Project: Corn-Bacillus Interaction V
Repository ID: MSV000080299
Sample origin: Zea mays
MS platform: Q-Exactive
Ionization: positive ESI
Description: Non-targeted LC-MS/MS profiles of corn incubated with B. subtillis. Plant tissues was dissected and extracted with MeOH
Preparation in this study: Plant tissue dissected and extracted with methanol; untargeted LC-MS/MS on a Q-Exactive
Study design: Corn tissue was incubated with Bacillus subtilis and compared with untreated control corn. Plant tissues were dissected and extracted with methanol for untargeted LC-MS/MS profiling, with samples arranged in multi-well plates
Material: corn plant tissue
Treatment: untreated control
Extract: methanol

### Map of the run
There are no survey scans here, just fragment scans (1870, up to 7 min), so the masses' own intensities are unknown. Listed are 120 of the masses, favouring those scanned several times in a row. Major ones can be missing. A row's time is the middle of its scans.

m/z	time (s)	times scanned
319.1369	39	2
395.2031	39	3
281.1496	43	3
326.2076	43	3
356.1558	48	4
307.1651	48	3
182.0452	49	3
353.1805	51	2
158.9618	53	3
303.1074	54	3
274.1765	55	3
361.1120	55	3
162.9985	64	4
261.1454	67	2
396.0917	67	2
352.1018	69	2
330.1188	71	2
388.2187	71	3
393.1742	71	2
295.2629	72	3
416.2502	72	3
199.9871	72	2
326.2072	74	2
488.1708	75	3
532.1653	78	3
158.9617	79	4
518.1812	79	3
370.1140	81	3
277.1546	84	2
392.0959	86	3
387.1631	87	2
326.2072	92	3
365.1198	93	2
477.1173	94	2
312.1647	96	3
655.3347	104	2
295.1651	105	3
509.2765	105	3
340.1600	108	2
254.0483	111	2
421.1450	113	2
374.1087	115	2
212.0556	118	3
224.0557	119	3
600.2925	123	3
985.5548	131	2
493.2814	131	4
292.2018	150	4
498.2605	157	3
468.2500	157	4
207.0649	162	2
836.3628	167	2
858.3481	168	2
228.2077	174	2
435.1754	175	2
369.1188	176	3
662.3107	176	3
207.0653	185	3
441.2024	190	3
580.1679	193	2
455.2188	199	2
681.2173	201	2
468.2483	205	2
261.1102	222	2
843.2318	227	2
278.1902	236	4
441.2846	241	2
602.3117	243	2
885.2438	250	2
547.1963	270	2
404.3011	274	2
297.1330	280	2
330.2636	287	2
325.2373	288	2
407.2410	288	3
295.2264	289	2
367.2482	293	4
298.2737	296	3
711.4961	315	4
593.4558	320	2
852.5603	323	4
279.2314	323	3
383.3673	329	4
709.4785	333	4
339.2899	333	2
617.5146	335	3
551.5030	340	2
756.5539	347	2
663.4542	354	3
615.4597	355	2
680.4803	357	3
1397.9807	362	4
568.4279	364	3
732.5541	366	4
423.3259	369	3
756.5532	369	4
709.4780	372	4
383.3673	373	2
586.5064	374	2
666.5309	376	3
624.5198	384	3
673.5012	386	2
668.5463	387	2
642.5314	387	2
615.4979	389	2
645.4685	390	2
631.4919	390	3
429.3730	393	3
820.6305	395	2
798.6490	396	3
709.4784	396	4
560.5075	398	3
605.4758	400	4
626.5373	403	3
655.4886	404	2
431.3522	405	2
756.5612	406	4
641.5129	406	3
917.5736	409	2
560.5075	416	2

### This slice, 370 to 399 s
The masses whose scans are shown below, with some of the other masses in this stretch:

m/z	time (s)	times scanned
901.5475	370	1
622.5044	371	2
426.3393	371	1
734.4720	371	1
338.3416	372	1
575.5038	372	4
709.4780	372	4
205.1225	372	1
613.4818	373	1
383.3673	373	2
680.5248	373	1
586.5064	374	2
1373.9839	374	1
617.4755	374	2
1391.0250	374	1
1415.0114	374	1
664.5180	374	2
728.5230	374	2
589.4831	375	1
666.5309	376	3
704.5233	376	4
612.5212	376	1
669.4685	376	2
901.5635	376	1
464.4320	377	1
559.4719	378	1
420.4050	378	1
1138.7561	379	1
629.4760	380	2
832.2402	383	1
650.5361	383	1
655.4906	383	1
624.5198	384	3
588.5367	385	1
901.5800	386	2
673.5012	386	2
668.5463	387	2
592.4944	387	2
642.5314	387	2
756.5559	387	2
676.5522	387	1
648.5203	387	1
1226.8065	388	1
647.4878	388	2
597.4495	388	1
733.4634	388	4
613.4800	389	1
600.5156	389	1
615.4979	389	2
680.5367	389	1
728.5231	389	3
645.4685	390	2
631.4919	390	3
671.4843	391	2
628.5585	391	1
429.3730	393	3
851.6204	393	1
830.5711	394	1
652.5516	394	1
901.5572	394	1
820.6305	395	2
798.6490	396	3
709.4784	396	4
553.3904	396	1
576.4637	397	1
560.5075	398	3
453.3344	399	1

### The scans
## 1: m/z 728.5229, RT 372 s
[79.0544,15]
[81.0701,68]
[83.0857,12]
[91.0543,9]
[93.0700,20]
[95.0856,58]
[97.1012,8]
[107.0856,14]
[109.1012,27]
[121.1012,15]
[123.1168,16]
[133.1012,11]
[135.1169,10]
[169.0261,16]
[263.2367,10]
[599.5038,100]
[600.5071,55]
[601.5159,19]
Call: [M+NH4]+ of C40H71O8P; probably CCCCCC=CCC=CCCCCCCCC(=O)OCC(COP(=O)(O)OC)OC(=O)CCCCCCCC=CCC=CCCCCC or a near isomer. (p = 0.72).
Fragment ions: 79.0544 = C6H7+; 81.0701 = C6H9+; 83.0857 = C6H11+; 91.0543 = C7H7+; 93.0700 = C7H9+; 95.0856 = C7H11+; 97.1012 = C7H13+; 107.0856 = C8H11+; 109.1012 = C8H13+; 121.1012 = C9H13+; 123.1168 = C9H15+; 133.1012 = C10H13+; 135.1169 = C10H15+; 169.0261 = C4H10O5P+; 263.2367 = C18H31O+; 599.5038 = C39H67O4+; 601.5159 = C39H69O4+ (loss of CH6NO4P)

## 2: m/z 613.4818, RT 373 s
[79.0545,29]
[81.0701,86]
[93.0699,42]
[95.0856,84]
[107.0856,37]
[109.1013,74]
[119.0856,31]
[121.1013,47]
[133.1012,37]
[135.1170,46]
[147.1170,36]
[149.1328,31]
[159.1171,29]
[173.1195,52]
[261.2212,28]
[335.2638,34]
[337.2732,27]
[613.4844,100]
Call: Likely formula C39H64O5 ([M+H]+, ion C39H65O5+). (p = 0.72).
Fragment ions: 79.0545 = C6H7+; 81.0701 = C6H9+; 93.0699 = C7H9+; 95.0856 = C7H11+; 107.0856 = C8H11+; 109.1013 = C8H13+; 119.0856 = C9H11+; 121.1013 = C9H13+; 133.1012 = C10H13+; 135.1170 = C10H15+; 147.1170 = C11H15+; 149.1328 = C11H17+; 159.1171 = C12H15+; 261.2212 = C18H29O+; 337.2732 = C21H37O3+; 613.4844 = C39H65O5+ precursor

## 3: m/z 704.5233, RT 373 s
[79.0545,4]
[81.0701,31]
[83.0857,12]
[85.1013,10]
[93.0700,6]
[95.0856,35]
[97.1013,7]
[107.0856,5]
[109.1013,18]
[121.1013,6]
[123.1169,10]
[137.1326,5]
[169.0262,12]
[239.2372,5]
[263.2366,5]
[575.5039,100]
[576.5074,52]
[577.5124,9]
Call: [M+NH4]+ of C38H71O8P; a weak lead is CCCCCC=CCC=CCCCCCCCC(=O)OC(COC(=O)CCCCCCCCCCCCCCC)COP(=O)(O)OC or something close to it. (p = 0.54).
Fragment ions: 79.0545 = C6H7+; 81.0701 = C6H9+; 83.0857 = C6H11+; 85.1013 = C6H13+; 93.0700 = C7H9+; 95.0856 = C7H11+; 97.1013 = C7H13+; 107.0856 = C8H11+; 109.1013 = C8H13+; 121.1013 = C9H13+; 123.1169 = C9H15+; 137.1326 = C10H17+; 169.0262 = C4H10O5P+; 239.2372 = C16H31O+; 263.2366 = C18H31O+; 575.5039 = C37H67O4+

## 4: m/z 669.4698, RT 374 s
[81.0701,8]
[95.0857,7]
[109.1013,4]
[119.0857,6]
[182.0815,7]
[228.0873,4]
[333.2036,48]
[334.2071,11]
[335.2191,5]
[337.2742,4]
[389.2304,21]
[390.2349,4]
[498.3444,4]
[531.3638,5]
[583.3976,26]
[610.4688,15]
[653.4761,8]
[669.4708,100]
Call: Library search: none. Candidate ion formulas, none certain: C36H65N2O9+ 0.09. Small ions: 119.0857 C9H11+, 109.1013 C8H13+, 95.0857 C7H11+, 81.0701 C6H9+.

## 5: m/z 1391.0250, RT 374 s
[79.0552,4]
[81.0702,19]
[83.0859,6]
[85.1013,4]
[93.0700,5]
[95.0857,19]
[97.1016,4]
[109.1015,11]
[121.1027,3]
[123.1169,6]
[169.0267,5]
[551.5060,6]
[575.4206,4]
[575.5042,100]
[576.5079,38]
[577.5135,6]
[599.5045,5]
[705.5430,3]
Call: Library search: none. Formula: undetermined. Small ions: 123.1169 C9H15+, 109.1015 C8H13+, 95.0857 C7H11+, 83.0859 C6H11+, 81.0702 C6H9+.

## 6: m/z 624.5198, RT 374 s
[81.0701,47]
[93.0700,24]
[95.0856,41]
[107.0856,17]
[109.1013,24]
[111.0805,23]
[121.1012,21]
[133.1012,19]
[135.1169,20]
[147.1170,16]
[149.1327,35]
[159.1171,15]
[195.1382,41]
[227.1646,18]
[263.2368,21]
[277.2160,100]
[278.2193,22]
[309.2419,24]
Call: Likely formula C37H66O6 ([M+NH4]+, ion C37H70NO6+). (p = 0.81).
Fragment ions: 81.0701 = C6H9+; 93.0700 = C7H9+; 95.0856 = C7H11+; 107.0856 = C8H11+; 109.1013 = C8H13+; 111.0805 = C7H11O+; 121.1012 = C9H13+; 133.1012 = C10H13+; 135.1169 = C10H15+; 147.1170 = C11H15+; 149.1327 = C11H17+; 159.1171 = C12H15+; 195.1382 = C12H19O2+; 227.1646 = C13H23O3+; 263.2368 = C18H31O+; 277.2160 = C18H29O2+; 309.2419 = C19H33O3+

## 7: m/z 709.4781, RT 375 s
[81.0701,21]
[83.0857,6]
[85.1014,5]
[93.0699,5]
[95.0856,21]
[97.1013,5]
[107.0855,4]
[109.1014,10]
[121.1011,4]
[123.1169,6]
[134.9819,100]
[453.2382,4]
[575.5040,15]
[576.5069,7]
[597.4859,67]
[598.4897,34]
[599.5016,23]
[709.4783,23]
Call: Likely formula C38H71O8P ([M+Na]+, ion C38H71NaO8P+). (p = 0.93). Likely class: Glycerophospholipids.
Fragment ions: 81.0701 = C6H9+; 83.0857 = C6H11+; 85.1014 = C6H13+; 93.0699 = C7H9+; 95.0856 = C7H11+; 97.1013 = C7H13+; 109.1014 = C8H13+; 123.1169 = C9H15+; 134.9819 = CH5NaO4P+; 453.2382 = C22H39NaO6P+; 599.5016 = C37H68NaO4+ (loss of CH3O4P); 709.4783 = C38H71NaO8P+ precursor

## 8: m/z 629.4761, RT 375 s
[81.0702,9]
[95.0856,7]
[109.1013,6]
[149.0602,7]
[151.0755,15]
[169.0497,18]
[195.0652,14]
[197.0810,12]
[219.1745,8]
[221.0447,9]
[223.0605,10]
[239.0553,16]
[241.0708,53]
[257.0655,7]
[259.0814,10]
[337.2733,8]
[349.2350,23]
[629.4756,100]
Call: Comes out with scan 6, and together they fit one molecule, C37H66O6, as [M+NH4]+ there and [M+Na]+ here. The ion is then C37H66NaO6+.
Fragment ions: 81.0702 = C6H9+; 95.0856 = C7H11+; 109.1013 = C8H13+; 149.0602 = C9H9O2+; 151.0755 = C9H11O2+; 169.0497 = C8H9O4+; 195.0652 = C10H11O4+; 197.0810 = C10H13O4+; 219.1745 = C15H23O+; 223.0605 = C11H11O5+; 241.0708 = C11H13O6+; 349.2350 = C19H34NaO4+; 629.4756 = C37H66NaO6+ precursor

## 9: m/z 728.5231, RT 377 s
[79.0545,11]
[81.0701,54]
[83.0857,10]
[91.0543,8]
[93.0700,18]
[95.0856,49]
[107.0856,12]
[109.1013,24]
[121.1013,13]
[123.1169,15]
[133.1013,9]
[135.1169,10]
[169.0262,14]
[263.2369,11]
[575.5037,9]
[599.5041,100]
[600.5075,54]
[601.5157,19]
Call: Ion formula probably C40H75NO8P+. (p = 0.79).
Fragment ions: 79.0545 = C6H7+; 81.0701 = C6H9+; 83.0857 = C6H11+; 91.0543 = C7H7+; 93.0700 = C7H9+; 95.0856 = C7H11+; 107.0856 = C8H11+; 109.1013 = C8H13+; 121.1013 = C9H13+; 123.1169 = C9H15+; 133.1013 = C10H13+; 135.1169 = C10H15+; 169.0262 = C4H10O5P+; 263.2369 = C18H31O+; 575.5037 = C37H67O4+ (loss of C3H8NO4P); 599.5041 = C39H67O4+; 601.5157 = C39H69O4+ (loss of CH6NO4P)

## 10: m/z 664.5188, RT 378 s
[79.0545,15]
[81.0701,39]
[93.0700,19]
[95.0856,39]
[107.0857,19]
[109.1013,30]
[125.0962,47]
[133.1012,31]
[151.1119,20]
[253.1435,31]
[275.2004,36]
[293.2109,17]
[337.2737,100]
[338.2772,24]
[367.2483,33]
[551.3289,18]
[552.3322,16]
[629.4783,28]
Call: Ion formula probably C39H70NO7+. (p = 0.51).
Fragment ions: 79.0545 = C6H7+; 81.0701 = C6H9+; 93.0700 = C7H9+; 95.0856 = C7H11+; 107.0857 = C8H11+; 109.1013 = C8H13+; 125.0962 = C8H13O+; 133.1012 = C10H13+; 151.1119 = C10H15O+; 253.1435 = C14H21O4+; 275.2004 = C18H27O2+; 293.2109 = C18H29O3+; 337.2737 = C21H37O3+; 367.2483 = C21H35O5+; 629.4783 = C39H65O6+ (loss of H2O + NH3)

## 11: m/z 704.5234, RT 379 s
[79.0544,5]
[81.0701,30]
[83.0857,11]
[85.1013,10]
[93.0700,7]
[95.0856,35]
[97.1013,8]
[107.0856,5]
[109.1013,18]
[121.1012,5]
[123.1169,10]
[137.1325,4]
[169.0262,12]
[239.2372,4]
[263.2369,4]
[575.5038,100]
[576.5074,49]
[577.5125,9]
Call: [M+NH4]+ of C38H71O8P; a weak lead is CCCCC=CCC=CCCCCCCCC(=O)OC(COC(=O)CCCCCCCCCCCCCCCC)COP(=O)(O)OC or something close to it. (p = 0.52). Likely class: Glycerophospholipids.
Fragment ions: 79.0544 = C6H7+; 81.0701 = C6H9+; 83.0857 = C6H11+; 85.1013 = C6H13+; 93.0700 = C7H9+; 95.0856 = C7H11+; 97.1013 = C7H13+; 107.0856 = C8H11+; 109.1013 = C8H13+; 121.1012 = C9H13+; 123.1169 = C9H15+; 137.1325 = C10H17+; 169.0262 = C4H10O5P+; 239.2372 = C16H31O+; 263.2369 = C18H31O+; 575.5038 = C37H67O4+

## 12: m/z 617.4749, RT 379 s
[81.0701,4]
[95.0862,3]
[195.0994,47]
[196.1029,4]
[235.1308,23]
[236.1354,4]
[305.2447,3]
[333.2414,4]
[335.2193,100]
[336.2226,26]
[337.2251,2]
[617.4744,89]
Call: Likely formula C36H66O6 ([M+Na]+, ion C36H66NaO6+). A better scan would help confirm this. (p = 0.82).
Fragment ions: 195.0994 = C9H16NaO3+; 235.1308 = C12H20NaO3+; 335.2193 = C18H32NaO4+; 617.4744 = C36H66NaO6+ precursor

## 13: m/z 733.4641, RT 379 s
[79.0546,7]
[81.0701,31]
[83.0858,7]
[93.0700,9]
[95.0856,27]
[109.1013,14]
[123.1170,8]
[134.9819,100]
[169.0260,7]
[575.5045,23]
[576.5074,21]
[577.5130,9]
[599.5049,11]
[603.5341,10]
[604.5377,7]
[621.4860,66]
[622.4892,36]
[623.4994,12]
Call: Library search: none. Formula: undetermined. Small ions: 123.1170 C9H15+, 109.1013 C8H13+, 95.0856 C7H11+, 93.0700 C7H9+, 83.0858 C6H11+, 81.0701 C6H9+, 79.0546 C6H7+.

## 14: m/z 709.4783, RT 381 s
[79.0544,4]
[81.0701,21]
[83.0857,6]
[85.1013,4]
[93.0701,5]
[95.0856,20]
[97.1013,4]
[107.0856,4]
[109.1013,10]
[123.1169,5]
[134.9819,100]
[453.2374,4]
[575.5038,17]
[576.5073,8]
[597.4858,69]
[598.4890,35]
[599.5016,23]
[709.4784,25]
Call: Likely formula C38H71O8P ([M+Na]+, ion C38H71NaO8P+). (p = 0.93).
Fragment ions: 81.0701 = C6H9+; 83.0857 = C6H11+; 85.1013 = C6H13+; 93.0701 = C7H9+; 95.0856 = C7H11+; 107.0856 = C8H11+; 109.1013 = C8H13+; 123.1169 = C9H15+; 134.9819 = CH5NaO4P+; 453.2374 = C22H39NaO6P+; 599.5016 = C37H68NaO4+ (loss of CH3O4P); 709.4784 = C38H71NaO8P+ precursor

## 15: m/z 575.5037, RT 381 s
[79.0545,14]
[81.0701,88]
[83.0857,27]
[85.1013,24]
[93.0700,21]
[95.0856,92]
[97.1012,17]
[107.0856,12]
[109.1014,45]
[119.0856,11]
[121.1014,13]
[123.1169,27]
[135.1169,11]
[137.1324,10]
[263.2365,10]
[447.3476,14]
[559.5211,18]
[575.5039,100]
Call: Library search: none. Candidate ion formulas, none certain: C37H67O4+ 0.65. Assuming C37H67O4+: fragments: 447.3476 C28H47O4+, 263.2365 C18H31O+, 137.1324 C10H17+, 135.1169 C10H15+, 123.1169 C9H15+, 121.1014 C9H13+, 119.0856 C9H11+, 109.1014 C8H13+, 107.0856 C8H11+, 97.1012 C7H13+, 95.0856 C7H11+, 93.0700 C7H9+, 85.1013 C6H13+, 83.0857 C6H11+, 81.0701 C6H9+, 79.0545 C6H7+.

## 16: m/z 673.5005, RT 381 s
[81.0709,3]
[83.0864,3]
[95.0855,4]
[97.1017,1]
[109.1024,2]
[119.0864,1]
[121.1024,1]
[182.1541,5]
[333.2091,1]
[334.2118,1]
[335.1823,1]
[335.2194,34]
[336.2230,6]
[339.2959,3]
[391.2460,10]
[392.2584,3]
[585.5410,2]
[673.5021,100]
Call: Ion formula probably C39H70NaO7+.
Fragment ions: 81.0709 = C6H9+; 83.0864 = C6H11+; 95.0855 = C7H11+; 335.1823 = C17H28NaO5+; 335.2194 = C18H32NaO4+; 673.5021 = C39H70NaO7+ precursor

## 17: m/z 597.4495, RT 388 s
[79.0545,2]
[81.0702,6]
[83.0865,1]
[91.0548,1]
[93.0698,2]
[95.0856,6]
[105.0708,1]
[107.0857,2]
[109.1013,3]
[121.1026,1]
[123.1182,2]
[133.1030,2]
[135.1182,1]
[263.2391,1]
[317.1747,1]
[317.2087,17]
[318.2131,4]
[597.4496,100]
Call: Ion formula probably C36H62NaO5+. (p = 0.51).
Fragment ions: 79.0545 = C6H7+; 81.0702 = C6H9+; 83.0865 = C6H11+; 91.0548 = C7H7+; 93.0698 = C7H9+; 95.0856 = C7H11+; 105.0708 = C8H9+; 107.0857 = C8H11+; 109.1013 = C8H13+; 317.2087 = C18H30NaO3+; 597.4496 = C36H62NaO5+ precursor
Possible structures for C36H62O5 [M+Na]+ (probability): 0.18 CCCCCC=CCC=CCCCCCCCC(=O)OOOC(=O)CCCCCCCC=CCC=CCCCCC; 0.05 CCC=CCC=CCC(O)CCCCCCCCC(=O)OC(CC=CCC=CCC)CCCCCCCCC(=O)O; 0.77 other

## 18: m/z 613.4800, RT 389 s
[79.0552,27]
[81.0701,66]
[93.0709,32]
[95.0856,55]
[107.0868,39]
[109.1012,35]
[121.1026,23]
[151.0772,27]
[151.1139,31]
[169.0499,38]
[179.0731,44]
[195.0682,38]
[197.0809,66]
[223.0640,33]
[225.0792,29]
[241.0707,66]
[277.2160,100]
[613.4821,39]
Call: Ion formula probably C39H65O5+.
Fragment ions: 79.0552 = C6H7+; 81.0701 = C6H9+; 93.0709 = C7H9+; 95.0856 = C7H11+; 109.1012 = C8H13+; 169.0499 = C8H9O4+; 197.0809 = C10H13O4+; 277.2160 = C18H29O2+; 613.4821 = C39H65O5+ precursor

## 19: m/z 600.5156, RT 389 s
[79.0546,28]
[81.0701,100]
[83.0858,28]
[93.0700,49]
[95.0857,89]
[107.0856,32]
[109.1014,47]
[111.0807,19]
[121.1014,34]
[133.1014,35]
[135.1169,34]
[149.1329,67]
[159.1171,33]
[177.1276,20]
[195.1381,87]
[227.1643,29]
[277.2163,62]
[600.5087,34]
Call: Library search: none. Formula: undetermined. Small ions: 159.1171 C12H15+, 149.1329 C11H17+, 135.1169 C10H15+, 133.1014 C10H13+, 121.1014 C9H13+, 109.1014 C8H13+, 107.0856 C8H11+, 95.0857 C7H11+, 93.0700 C7H9+, 83.0858 C6H11+, 81.0701 C6H9+, 79.0546 C6H7+.

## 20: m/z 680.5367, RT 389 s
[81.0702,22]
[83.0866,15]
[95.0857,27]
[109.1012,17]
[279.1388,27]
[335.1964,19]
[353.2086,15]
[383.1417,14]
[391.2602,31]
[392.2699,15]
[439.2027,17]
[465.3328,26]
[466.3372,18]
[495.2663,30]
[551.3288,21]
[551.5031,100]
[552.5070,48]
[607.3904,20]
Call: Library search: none. Formula: undetermined. Small ions: 109.1012 C8H13+, 95.0857 C7H11+, 83.0866 C6H11+, 81.0702 C6H9+.

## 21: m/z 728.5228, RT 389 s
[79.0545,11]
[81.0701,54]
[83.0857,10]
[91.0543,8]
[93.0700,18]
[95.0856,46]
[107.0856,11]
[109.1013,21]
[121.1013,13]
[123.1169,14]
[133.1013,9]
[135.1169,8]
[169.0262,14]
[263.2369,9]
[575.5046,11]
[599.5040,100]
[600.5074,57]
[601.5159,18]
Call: [M+NH4]+ of C40H71O8P; probably CCCCCC=CCC=CCCCCCCCC(=O)OCC(COP(=O)(O)OC)OC(=O)CCCCCCCC=CCC=CCCCCC or a near isomer. (p = 0.72).
Fragment ions: 79.0545 = C6H7+; 81.0701 = C6H9+; 83.0857 = C6H11+; 91.0543 = C7H7+; 93.0700 = C7H9+; 95.0856 = C7H11+; 107.0856 = C8H11+; 109.1013 = C8H13+; 121.1013 = C9H13+; 123.1169 = C9H15+; 133.1013 = C10H13+; 135.1169 = C10H15+; 169.0262 = C4H10O5P+; 263.2369 = C18H31O+; 575.5046 = C37H67O4+ (loss of C3H8NO4P); 599.5040 = C39H67O4+; 601.5159 = C39H69O4+ (loss of CH6NO4P)

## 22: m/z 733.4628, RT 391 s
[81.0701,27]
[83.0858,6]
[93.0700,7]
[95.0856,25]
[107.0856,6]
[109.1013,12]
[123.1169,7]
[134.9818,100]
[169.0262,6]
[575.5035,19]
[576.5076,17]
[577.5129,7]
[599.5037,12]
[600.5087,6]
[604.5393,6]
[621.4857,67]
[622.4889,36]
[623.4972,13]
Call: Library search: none. Formula: undetermined. Small ions: 123.1169 C9H15+, 109.1013 C8H13+, 107.0856 C8H11+, 95.0856 C7H11+, 93.0700 C7H9+, 83.0858 C6H11+, 81.0701 C6H9+.

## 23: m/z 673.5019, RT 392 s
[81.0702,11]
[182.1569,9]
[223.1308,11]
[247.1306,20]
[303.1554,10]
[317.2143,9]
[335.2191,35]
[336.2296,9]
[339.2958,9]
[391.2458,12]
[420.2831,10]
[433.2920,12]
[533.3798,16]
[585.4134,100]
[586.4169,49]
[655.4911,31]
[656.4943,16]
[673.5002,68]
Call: Ion formula probably C39H70NaO7+.
Fragment ions: 81.0702 = C6H9+; 223.1308 = C11H20NaO3+; 247.1306 = C13H20NaO3+; 303.1554 = C16H24NaO4+; 335.2191 = C18H32NaO4+; 433.2920 = C24H42NaO5+; 533.3798 = C30H54NaO6+ (loss of C9H16O); 585.4134 = C34H58NaO6+ (loss of C5H12O); 655.4911 = C39H68NaO6+ (loss of H2O); 673.5002 = C39H70NaO7+ precursor

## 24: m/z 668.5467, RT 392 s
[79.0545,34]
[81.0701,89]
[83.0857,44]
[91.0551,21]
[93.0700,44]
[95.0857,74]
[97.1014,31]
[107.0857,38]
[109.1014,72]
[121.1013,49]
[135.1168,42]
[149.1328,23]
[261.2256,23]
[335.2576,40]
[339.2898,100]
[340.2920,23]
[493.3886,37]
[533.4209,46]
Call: Ion formula probably C39H74NO7+.
Fragment ions: 79.0545 = C6H7+; 81.0701 = C6H9+; 83.0857 = C6H11+; 91.0551 = C7H7+; 93.0700 = C7H9+; 95.0857 = C7H11+; 97.1014 = C7H13+; 107.0857 = C8H11+; 109.1014 = C8H13+; 121.1013 = C9H13+; 135.1168 = C10H15+; 149.1328 = C11H17+; 335.2576 = C21H35O3+; 339.2898 = C21H39O3+; 493.3886 = C30H53O5+ (loss of C9H21NO2)

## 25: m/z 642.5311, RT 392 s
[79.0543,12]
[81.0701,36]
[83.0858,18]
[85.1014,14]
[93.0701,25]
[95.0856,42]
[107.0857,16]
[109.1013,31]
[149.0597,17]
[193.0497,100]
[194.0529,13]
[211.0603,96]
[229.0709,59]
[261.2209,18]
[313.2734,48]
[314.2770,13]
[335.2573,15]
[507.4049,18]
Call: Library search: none. Formula: undetermined. Small ions: 109.1013 C8H13+, 107.0857 C8H11+, 95.0856 C7H11+, 93.0701 C7H9+, 85.1014 C6H13+, 83.0858 C6H11+, 81.0701 C6H9+, 79.0543 C6H7+.

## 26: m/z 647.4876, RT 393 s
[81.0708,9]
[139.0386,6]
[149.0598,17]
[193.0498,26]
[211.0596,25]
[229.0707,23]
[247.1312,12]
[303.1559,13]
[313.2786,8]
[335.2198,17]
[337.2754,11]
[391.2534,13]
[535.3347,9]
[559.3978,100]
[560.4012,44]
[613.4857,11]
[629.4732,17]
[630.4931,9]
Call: Ion formula probably C37H68NaO7+. A better scan would help confirm this. (p = 0.72).
Fragment ions: 81.0708 = C6H9+; 139.0386 = C7H7O3+; 149.0598 = C9H9O2+; 193.0498 = C10H9O4+; 211.0596 = C10H11O5+; 229.0707 = C10H13O6+; 247.1312 = C13H20NaO3+; 303.1559 = C16H24NaO4+; 335.2198 = C18H32NaO4+; 337.2754 = C21H37O3+; 559.3978 = C32H56NaO6+ (loss of C5H12O); 629.4732 = C37H66NaO6+ (loss of H2O)

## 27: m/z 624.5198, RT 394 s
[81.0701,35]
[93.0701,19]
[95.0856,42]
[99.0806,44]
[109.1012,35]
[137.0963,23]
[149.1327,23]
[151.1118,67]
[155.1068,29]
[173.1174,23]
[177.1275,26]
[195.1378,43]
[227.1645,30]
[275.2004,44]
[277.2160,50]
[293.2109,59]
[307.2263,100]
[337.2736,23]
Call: Ion formula probably C37H70NO6+. (p = 0.67).
Fragment ions: 81.0701 = C6H9+; 93.0701 = C7H9+; 95.0856 = C7H11+; 99.0806 = C6H11O+; 109.1012 = C8H13+; 137.0963 = C9H13O+; 149.1327 = C11H17+; 151.1118 = C10H15O+; 155.1068 = C9H15O2+; 173.1174 = C9H17O3+; 177.1275 = C12H17O+; 195.1378 = C12H19O2+; 227.1645 = C13H23O3+; 275.2004 = C18H27O2+; 277.2160 = C18H29O2+; 293.2109 = C18H29O3+; 307.2263 = C19H31O3+; 337.2736 = C21H37O3+
Possible structures for C37H66O6 [M+NH4]+ (probability): 0.10 CCCCCCCCC=CCCCCCCCC(=O)OC(C=CC(O)CCCCC)C(=O)CCCCCCCC(=O)OC (in silico); 0.90 other

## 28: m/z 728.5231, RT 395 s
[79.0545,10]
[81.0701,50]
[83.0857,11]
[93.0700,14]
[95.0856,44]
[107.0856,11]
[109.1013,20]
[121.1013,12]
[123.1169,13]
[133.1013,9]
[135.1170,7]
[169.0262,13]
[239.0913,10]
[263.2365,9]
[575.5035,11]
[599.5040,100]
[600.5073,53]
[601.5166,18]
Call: [M+NH4]+ of C40H71O8P; probably CCCCCC=CCC=CCCCCCCCC(=O)OCC(COP(=O)(O)OC)OC(=O)CCCCCCCC=CCC=CCCCCC or a near isomer. (p = 0.72).
Fragment ions: 79.0545 = C6H7+; 81.0701 = C6H9+; 83.0857 = C6H11+; 93.0700 = C7H9+; 95.0856 = C7H11+; 107.0856 = C8H11+; 109.1013 = C8H13+; 121.1013 = C9H13+; 123.1169 = C9H15+; 133.1013 = C10H13+; 135.1170 = C10H15+; 169.0262 = C4H10O5P+; 239.0913 = C12H15O5+; 263.2365 = C18H31O+; 575.5035 = C37H67O4+ (loss of C3H8NO4P); 599.5040 = C39H67O4+; 601.5166 = C39H69O4+ (loss of CH6NO4P)

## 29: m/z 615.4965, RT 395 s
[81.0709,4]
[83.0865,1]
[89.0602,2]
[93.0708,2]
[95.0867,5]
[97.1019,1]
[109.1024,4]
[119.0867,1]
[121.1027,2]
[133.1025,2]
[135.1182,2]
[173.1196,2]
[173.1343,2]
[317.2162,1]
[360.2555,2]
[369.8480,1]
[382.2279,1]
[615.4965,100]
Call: Ion formula probably C37H68NaO5+. A better scan would help confirm this.

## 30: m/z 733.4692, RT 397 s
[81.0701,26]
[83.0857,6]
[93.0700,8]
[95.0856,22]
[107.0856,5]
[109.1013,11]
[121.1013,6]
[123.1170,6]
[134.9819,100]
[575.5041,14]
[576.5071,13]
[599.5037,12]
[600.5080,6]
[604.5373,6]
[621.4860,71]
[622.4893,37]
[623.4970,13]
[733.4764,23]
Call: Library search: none. Formula: undetermined. Small ions: 123.1170 C9H15+, 121.1013 C9H13+, 109.1013 C8H13+, 107.0856 C8H11+, 95.0856 C7H11+, 93.0700 C7H9+, 83.0857 C6H11+, 81.0701 C6H9+.

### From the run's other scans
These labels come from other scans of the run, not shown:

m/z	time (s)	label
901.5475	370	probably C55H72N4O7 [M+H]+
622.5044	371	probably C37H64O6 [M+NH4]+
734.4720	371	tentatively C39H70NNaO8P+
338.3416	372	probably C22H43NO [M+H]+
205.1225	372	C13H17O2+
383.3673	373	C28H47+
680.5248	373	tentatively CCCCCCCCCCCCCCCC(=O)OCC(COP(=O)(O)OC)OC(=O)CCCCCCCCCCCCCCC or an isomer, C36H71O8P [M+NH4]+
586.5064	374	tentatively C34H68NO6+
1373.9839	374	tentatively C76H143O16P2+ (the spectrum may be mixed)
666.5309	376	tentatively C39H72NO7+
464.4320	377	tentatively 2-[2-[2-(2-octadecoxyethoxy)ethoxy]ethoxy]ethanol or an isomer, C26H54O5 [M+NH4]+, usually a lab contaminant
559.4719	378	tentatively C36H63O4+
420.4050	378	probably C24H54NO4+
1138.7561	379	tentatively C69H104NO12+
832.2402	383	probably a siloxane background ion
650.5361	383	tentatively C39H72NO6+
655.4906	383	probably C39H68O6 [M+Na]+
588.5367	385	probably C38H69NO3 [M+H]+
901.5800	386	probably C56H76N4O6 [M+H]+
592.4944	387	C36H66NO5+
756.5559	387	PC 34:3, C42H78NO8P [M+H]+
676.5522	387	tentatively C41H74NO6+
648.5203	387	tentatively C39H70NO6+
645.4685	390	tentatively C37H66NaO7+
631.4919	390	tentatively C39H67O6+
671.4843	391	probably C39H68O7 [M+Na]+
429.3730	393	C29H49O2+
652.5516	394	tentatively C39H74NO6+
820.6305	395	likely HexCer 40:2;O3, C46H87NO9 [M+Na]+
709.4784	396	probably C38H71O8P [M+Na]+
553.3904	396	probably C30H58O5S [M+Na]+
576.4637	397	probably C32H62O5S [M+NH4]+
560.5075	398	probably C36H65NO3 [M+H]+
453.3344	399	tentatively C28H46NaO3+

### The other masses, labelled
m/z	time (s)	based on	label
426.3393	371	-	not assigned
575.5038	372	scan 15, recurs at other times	not assigned (perhaps background, or a peak's tail)
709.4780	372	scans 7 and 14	probably C38H71O8P [M+Na]+
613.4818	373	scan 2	probably C39H64O5 [M+H]+
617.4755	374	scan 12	probably C36H66O6 [M+Na]+
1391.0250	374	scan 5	not assigned
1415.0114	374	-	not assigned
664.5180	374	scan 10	tentatively C39H70NO7+
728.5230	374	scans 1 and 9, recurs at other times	likely CCCCCC=CCC=CCCCCCCCC(=O)OCC(COP(=O)(O)OC)OC(=O)CCCCCCCC=CCC=CCCCCC or an isomer, C40H71O8P [M+NH4]+ (perhaps background, or a peak's tail)
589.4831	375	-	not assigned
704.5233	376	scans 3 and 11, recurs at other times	tentatively CCCCCC=CCC=CCCCCCCCC(=O)OC(COC(=O)CCCCCCCCCCCCCCC)COP(=O)(O)OC or an isomer, C38H71O8P [M+NH4]+ (perhaps background, or a peak's tail)
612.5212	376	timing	probably [M+NH4]+ of the molecule that gives 617.4755 (C36H66O6)
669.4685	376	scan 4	not assigned
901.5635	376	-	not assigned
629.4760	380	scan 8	tentatively C37H66NaO6+
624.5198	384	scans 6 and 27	probably C37H66O6 [M+NH4]+
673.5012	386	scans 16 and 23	tentatively C39H70NaO7+
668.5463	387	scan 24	tentatively C39H74NO7+
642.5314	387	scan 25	not assigned
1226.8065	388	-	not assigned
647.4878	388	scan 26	tentatively C37H68NaO7+
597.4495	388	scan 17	tentatively C36H62NaO5+
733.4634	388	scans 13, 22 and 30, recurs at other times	not assigned (perhaps background, or a peak's tail)
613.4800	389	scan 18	tentatively C39H65O5+
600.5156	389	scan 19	not assigned
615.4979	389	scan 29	tentatively C37H68NaO5+
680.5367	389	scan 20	not assigned
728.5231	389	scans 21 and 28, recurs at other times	likely CCCCCC=CCC=CCCCCCCCC(=O)OCC(COP(=O)(O)OC)OC(=O)CCCCCCCC=CCC=CCCCCC or an isomer, C40H71O8P [M+NH4]+ (perhaps background, or a peak's tail)
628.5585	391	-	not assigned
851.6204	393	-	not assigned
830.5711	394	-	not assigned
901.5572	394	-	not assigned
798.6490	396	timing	probably [M+H]+ of the molecule that gives 820.6305 (likely HexCer 40:2;O3)

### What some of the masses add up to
- At 374 s, 2 masses probably come from one molecule, C36H66O6: 617.4755 [M+Na]+ and 612.5212 [M+NH4]+.
- At 395 s, 2 masses probably come from one molecule, likely HexCer 40:2;O3 (C46H87NO9): 820.6305 [M+Na]+ and 798.6490 [M+H]+.